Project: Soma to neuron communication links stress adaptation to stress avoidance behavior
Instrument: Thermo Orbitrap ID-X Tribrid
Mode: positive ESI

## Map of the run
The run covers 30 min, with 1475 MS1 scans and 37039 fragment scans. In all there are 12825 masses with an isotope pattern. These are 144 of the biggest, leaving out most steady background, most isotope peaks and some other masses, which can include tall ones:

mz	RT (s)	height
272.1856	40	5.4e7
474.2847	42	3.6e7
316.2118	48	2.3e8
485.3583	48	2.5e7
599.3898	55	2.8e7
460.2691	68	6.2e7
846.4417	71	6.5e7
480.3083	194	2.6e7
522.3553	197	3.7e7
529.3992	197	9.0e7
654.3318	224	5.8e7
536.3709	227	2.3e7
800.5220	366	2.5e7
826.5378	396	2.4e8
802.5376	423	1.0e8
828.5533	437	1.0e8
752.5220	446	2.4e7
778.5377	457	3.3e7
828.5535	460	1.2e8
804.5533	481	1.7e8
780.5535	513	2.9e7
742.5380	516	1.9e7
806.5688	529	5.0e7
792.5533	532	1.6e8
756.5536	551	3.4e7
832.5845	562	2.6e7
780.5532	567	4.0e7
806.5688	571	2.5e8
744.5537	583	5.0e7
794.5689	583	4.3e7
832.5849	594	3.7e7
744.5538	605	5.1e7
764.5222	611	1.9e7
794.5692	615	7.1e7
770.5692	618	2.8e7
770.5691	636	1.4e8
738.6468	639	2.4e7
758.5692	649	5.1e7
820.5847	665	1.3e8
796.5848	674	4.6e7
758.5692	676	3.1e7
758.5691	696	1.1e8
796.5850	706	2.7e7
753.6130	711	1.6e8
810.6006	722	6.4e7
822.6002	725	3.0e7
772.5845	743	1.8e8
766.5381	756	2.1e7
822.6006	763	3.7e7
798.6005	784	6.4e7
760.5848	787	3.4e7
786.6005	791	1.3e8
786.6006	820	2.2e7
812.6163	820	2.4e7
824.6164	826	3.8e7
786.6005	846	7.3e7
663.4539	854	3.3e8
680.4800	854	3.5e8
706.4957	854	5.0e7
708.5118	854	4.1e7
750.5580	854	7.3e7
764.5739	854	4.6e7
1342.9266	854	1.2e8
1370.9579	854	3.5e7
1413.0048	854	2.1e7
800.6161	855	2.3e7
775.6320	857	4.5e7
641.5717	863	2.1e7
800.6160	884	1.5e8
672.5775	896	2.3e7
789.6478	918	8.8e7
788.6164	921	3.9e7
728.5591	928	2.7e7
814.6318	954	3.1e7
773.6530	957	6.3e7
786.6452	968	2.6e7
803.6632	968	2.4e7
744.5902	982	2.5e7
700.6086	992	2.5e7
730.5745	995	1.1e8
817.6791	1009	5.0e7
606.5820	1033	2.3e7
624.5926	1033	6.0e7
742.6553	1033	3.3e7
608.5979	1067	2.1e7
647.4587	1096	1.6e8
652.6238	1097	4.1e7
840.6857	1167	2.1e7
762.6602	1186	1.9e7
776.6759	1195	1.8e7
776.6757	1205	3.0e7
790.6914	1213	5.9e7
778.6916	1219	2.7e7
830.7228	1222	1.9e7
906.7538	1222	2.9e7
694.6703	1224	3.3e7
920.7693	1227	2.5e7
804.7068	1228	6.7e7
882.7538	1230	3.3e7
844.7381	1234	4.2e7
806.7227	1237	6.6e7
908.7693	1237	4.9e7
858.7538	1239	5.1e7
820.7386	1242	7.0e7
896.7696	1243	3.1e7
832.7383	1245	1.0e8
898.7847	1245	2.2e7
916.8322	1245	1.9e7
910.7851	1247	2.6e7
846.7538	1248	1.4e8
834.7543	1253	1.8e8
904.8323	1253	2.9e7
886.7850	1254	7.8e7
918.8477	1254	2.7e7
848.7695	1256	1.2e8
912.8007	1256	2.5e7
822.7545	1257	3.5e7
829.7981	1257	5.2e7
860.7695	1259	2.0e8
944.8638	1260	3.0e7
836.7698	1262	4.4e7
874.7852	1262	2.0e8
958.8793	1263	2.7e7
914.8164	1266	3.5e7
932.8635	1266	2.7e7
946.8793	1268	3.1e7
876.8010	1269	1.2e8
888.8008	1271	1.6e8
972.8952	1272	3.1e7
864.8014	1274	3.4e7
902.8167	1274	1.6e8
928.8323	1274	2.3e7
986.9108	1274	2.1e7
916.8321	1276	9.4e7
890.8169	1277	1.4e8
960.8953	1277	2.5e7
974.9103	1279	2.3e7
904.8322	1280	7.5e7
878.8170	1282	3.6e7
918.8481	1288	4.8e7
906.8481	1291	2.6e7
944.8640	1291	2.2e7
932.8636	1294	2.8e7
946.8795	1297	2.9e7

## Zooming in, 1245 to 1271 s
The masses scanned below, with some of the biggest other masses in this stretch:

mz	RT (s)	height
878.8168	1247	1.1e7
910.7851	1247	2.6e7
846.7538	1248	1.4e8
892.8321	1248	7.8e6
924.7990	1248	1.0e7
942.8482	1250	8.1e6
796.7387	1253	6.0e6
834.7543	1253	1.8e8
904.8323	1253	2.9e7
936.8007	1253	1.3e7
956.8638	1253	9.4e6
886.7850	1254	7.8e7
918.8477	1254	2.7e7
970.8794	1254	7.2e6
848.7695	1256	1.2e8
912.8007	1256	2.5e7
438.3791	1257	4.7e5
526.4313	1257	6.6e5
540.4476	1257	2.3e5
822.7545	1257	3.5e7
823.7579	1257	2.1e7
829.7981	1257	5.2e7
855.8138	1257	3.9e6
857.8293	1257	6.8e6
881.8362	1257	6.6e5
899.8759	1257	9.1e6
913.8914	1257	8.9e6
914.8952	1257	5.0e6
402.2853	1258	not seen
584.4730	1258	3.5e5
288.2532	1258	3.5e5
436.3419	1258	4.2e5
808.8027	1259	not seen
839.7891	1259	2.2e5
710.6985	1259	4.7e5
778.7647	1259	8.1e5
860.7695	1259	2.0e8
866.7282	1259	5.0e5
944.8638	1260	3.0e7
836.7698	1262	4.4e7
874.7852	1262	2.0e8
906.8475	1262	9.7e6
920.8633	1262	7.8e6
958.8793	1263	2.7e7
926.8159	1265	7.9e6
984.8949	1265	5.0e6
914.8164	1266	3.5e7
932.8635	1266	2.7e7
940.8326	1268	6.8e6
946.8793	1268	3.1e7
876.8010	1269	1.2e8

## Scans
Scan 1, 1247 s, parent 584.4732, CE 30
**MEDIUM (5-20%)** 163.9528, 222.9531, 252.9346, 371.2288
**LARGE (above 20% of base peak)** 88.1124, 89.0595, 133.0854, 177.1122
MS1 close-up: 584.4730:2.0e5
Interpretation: Ion formula C30H66NO9+; adduct and structure open. Likely class: Organooxygen compounds.
Peak assignments: 177.1122 = C8H17O4+; 133.0854 = C6H13O3+; 89.0595 = C4H9O2+

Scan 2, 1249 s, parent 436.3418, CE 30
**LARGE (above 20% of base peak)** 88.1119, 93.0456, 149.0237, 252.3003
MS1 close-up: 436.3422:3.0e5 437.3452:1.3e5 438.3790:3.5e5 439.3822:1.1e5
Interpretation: Ion formula probably C26H46NO4+. Likely class: Benzene and substituted derivatives.
Peak assignments: 149.0237 = C8H5O3+

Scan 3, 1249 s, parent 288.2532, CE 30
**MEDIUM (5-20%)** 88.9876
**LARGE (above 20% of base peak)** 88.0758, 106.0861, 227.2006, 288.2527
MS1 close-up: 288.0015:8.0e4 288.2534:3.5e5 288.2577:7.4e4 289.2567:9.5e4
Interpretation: Lauryl diethanolamide, CCCCCCCCCCCC(=O)N(CCO)CCO or a close isomer (C16H33NO3, [M+H]+). Likely class: Fatty Acyls.
Chance of each structure for C16H33NO3 [M+H]+: Lauryl diethanolamide, CCCCCCCCCCCC(=O)N(CCO)CCO 16%; other 84%
Peak assignments: 288.2527 = C16H34NO3+ (precursor); 227.2006 = C14H27O2+ (loss of C2H7NO); 106.0861 = C4H12NO2+; 88.0758 = C4H10NO+

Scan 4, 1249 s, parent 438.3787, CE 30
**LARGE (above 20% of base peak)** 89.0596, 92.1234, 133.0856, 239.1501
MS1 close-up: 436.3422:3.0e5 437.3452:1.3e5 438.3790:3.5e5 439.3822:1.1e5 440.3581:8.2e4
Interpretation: Ion formula probably C23H52NO6+. A better scan would help confirm this.
Chance of each structure for C23H48O6 [M+NH4]+: 2-[2-[2-[2-(2-tridecoxyethoxy)ethoxy]ethoxy]ethoxy]ethanol, CCCCCCCCCCCCCOCCOCCOCCOCCOCCO 15%; CCC(CCCCCCOCCOCCOCCOCCOCCO)CC(C)C 3%; other 82%

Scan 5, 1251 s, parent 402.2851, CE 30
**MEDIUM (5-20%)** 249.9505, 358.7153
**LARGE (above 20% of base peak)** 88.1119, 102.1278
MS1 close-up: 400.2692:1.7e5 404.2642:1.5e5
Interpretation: Ion formula probably C21H40NO6+.
Peak assignments: 102.1278 = C6H16N+; 88.1119 = C5H14N+

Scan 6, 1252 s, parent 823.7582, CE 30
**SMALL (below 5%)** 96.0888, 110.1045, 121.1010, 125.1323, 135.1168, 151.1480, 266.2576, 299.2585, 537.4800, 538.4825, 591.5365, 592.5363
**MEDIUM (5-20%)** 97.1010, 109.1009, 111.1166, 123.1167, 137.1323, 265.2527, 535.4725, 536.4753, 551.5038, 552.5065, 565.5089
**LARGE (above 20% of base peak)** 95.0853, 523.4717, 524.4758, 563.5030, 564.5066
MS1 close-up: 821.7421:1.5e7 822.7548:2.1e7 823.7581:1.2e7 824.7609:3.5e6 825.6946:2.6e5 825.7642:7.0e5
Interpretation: Ion formula C51H100NO6+; adduct and structure open. What was isolated is the M+1 isotope of that ion.

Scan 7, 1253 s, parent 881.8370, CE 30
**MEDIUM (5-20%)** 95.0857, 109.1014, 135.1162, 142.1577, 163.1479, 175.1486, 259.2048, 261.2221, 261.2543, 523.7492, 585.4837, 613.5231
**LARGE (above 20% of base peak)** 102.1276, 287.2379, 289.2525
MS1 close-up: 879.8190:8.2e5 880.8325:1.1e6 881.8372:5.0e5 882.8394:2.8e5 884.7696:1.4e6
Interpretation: Ion formula probably C55H110NO6+. What was isolated is the M+1 isotope of that ion.

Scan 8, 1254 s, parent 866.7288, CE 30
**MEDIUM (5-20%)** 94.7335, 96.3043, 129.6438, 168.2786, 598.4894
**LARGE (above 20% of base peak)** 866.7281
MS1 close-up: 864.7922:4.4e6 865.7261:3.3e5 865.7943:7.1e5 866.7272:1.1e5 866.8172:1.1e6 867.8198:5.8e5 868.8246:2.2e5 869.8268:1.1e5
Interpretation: Ion formula probably C54H98NaO6+. What was isolated is the M+1 isotope of that ion. The spectrum may be mixed.

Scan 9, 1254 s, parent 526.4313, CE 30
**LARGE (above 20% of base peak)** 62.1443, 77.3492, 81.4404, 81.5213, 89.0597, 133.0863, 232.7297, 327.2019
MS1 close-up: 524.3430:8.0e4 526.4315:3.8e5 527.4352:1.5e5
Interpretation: Likely formula C27H56O8 ([M+NH4]+, ion C27H60NO8+). Likely class: Organooxygen compounds.

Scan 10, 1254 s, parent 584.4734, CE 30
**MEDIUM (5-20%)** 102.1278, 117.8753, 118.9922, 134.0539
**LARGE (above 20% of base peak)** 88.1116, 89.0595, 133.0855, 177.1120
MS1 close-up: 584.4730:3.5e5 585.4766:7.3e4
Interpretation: Ion formula C30H66NO9+; adduct and structure open. Likely class: Organooxygen compounds.
Peak assignments: 177.1120 = C8H17O4+; 133.0855 = C6H13O3+; 89.0595 = C4H9O2+

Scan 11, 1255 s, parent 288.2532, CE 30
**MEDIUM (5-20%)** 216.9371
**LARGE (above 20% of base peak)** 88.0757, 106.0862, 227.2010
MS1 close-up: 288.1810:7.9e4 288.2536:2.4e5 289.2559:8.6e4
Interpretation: Lauryl diethanolamide, CCCCCCCCCCCC(=O)N(CCO)CCO or a close isomer (C16H33NO3, [M+H]+). Likely class: Fatty Acyls.
Chance of each structure for C16H33NO3 [M+H]+: Lauryl diethanolamide, CCCCCCCCCCCC(=O)N(CCO)CCO 16%; other 84%
Peak assignments: 227.2010 = C14H27O2+ (loss of C2H7NO); 106.0862 = C4H12NO2+; 88.0757 = C4H10NO+

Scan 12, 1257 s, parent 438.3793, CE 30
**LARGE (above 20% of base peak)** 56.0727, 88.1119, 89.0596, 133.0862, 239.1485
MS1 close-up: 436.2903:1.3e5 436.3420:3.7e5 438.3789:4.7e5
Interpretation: Ion formula probably C23H52NO6+. A better scan would help confirm this.
Peak assignments: 239.1485 = C10H23O6+

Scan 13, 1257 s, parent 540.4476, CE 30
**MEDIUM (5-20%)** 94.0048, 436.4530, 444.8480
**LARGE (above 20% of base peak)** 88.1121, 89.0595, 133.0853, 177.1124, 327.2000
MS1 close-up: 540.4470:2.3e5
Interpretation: Ion formula C28H62NO8+; adduct and structure open. Likely class: Organooxygen compounds.
Peak assignments: 327.2000 = C14H31O8+

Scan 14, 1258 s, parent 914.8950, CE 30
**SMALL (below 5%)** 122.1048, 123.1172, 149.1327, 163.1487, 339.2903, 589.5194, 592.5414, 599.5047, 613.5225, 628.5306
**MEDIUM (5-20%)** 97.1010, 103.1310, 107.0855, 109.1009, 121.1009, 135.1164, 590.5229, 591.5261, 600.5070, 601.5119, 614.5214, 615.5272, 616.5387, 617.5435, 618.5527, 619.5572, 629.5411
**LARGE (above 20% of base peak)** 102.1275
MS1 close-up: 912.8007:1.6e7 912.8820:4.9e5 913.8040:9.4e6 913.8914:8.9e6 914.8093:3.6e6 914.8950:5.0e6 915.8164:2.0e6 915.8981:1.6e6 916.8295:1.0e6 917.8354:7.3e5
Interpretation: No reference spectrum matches. No confident formula. Small ions: 135.1164 C10H15+, 121.1009 C9H13+, 109.1009 C8H13+, 107.0855 C8H11+, 102.1275 C6H16N+, 97.1010 C7H13+.

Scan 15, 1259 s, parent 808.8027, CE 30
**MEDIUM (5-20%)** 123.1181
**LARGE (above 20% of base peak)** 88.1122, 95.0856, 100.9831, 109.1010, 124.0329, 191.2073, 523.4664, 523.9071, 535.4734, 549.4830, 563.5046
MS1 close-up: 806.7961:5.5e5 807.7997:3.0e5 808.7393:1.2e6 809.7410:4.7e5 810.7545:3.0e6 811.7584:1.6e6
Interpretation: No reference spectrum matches. No confident formula. Small ions: 109.1010 C8H13+, 95.0856 C7H11+, 88.1122 C5H14N+.

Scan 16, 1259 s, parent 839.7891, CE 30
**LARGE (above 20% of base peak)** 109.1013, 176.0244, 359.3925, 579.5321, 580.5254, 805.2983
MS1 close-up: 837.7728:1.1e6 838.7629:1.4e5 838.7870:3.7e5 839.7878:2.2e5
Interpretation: Ion formula probably C52H104NO6+. What was isolated is the M+1 isotope of that ion.

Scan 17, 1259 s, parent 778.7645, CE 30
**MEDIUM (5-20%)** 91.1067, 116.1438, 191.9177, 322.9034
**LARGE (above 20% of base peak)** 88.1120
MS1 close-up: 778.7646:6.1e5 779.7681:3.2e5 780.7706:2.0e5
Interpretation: Ion formula probably C50H100NO4+.

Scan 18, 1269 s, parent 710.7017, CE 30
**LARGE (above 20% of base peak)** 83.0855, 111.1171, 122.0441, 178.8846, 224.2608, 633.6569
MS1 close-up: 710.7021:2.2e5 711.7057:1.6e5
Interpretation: Ion formula probably C45H92NO4+.

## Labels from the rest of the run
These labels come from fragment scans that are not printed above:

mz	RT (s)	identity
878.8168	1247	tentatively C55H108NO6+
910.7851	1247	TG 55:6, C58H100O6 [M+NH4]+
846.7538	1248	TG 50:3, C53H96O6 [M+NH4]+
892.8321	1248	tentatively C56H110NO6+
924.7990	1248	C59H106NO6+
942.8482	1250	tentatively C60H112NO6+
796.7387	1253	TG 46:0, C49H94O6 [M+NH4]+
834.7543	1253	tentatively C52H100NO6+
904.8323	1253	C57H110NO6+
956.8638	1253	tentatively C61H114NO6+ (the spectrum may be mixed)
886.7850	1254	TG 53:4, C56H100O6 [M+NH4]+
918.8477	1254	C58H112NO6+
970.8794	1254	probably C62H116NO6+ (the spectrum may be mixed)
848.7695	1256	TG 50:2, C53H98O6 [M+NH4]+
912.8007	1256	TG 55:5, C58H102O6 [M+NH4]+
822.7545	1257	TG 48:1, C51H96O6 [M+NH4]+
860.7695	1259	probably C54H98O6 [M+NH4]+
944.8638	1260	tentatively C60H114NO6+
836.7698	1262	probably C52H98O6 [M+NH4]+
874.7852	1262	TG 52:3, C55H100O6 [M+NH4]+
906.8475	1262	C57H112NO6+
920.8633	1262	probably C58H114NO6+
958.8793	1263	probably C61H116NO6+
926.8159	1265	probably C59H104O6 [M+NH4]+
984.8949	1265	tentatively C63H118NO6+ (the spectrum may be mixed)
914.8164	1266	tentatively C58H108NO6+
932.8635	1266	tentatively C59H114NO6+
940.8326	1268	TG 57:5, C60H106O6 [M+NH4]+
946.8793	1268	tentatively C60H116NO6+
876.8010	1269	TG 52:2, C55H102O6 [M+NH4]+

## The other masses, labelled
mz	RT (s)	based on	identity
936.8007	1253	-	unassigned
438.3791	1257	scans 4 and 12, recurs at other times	tentatively C23H52NO6+ (perhaps background, or a peak's tail)
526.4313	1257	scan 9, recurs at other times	probably C27H56O8 [M+NH4]+ (perhaps background, or a peak's tail)
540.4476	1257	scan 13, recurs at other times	C28H62NO8+ (perhaps background, or a peak's tail)
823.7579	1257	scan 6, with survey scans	probably an isotope peak of 822.7545
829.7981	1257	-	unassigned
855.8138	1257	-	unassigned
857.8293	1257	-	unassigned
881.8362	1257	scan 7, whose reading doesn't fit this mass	unassigned
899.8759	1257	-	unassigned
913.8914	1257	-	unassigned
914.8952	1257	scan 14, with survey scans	probably an isotope peak of 913.8914
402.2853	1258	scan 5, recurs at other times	tentatively C21H40NO6+ (not in the survey scan, so doubtful) (perhaps background, or a peak's tail)
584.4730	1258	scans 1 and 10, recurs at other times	C30H66NO9+ (perhaps background, or a peak's tail)
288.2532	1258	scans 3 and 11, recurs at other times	Lauryl diethanolamide or an isomer, C16H33NO3 [M+H]+, usually a lab contaminant (perhaps background, or a peak's tail)
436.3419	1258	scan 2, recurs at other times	tentatively C26H46NO4+ (perhaps background, or a peak's tail)
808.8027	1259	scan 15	unassigned
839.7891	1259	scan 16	perhaps an isotope peak of C52H104NO6+
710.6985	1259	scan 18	tentatively C45H92NO4+
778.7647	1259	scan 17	tentatively C50H100NO4+
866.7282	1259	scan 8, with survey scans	probably an isotope peak of 865.7249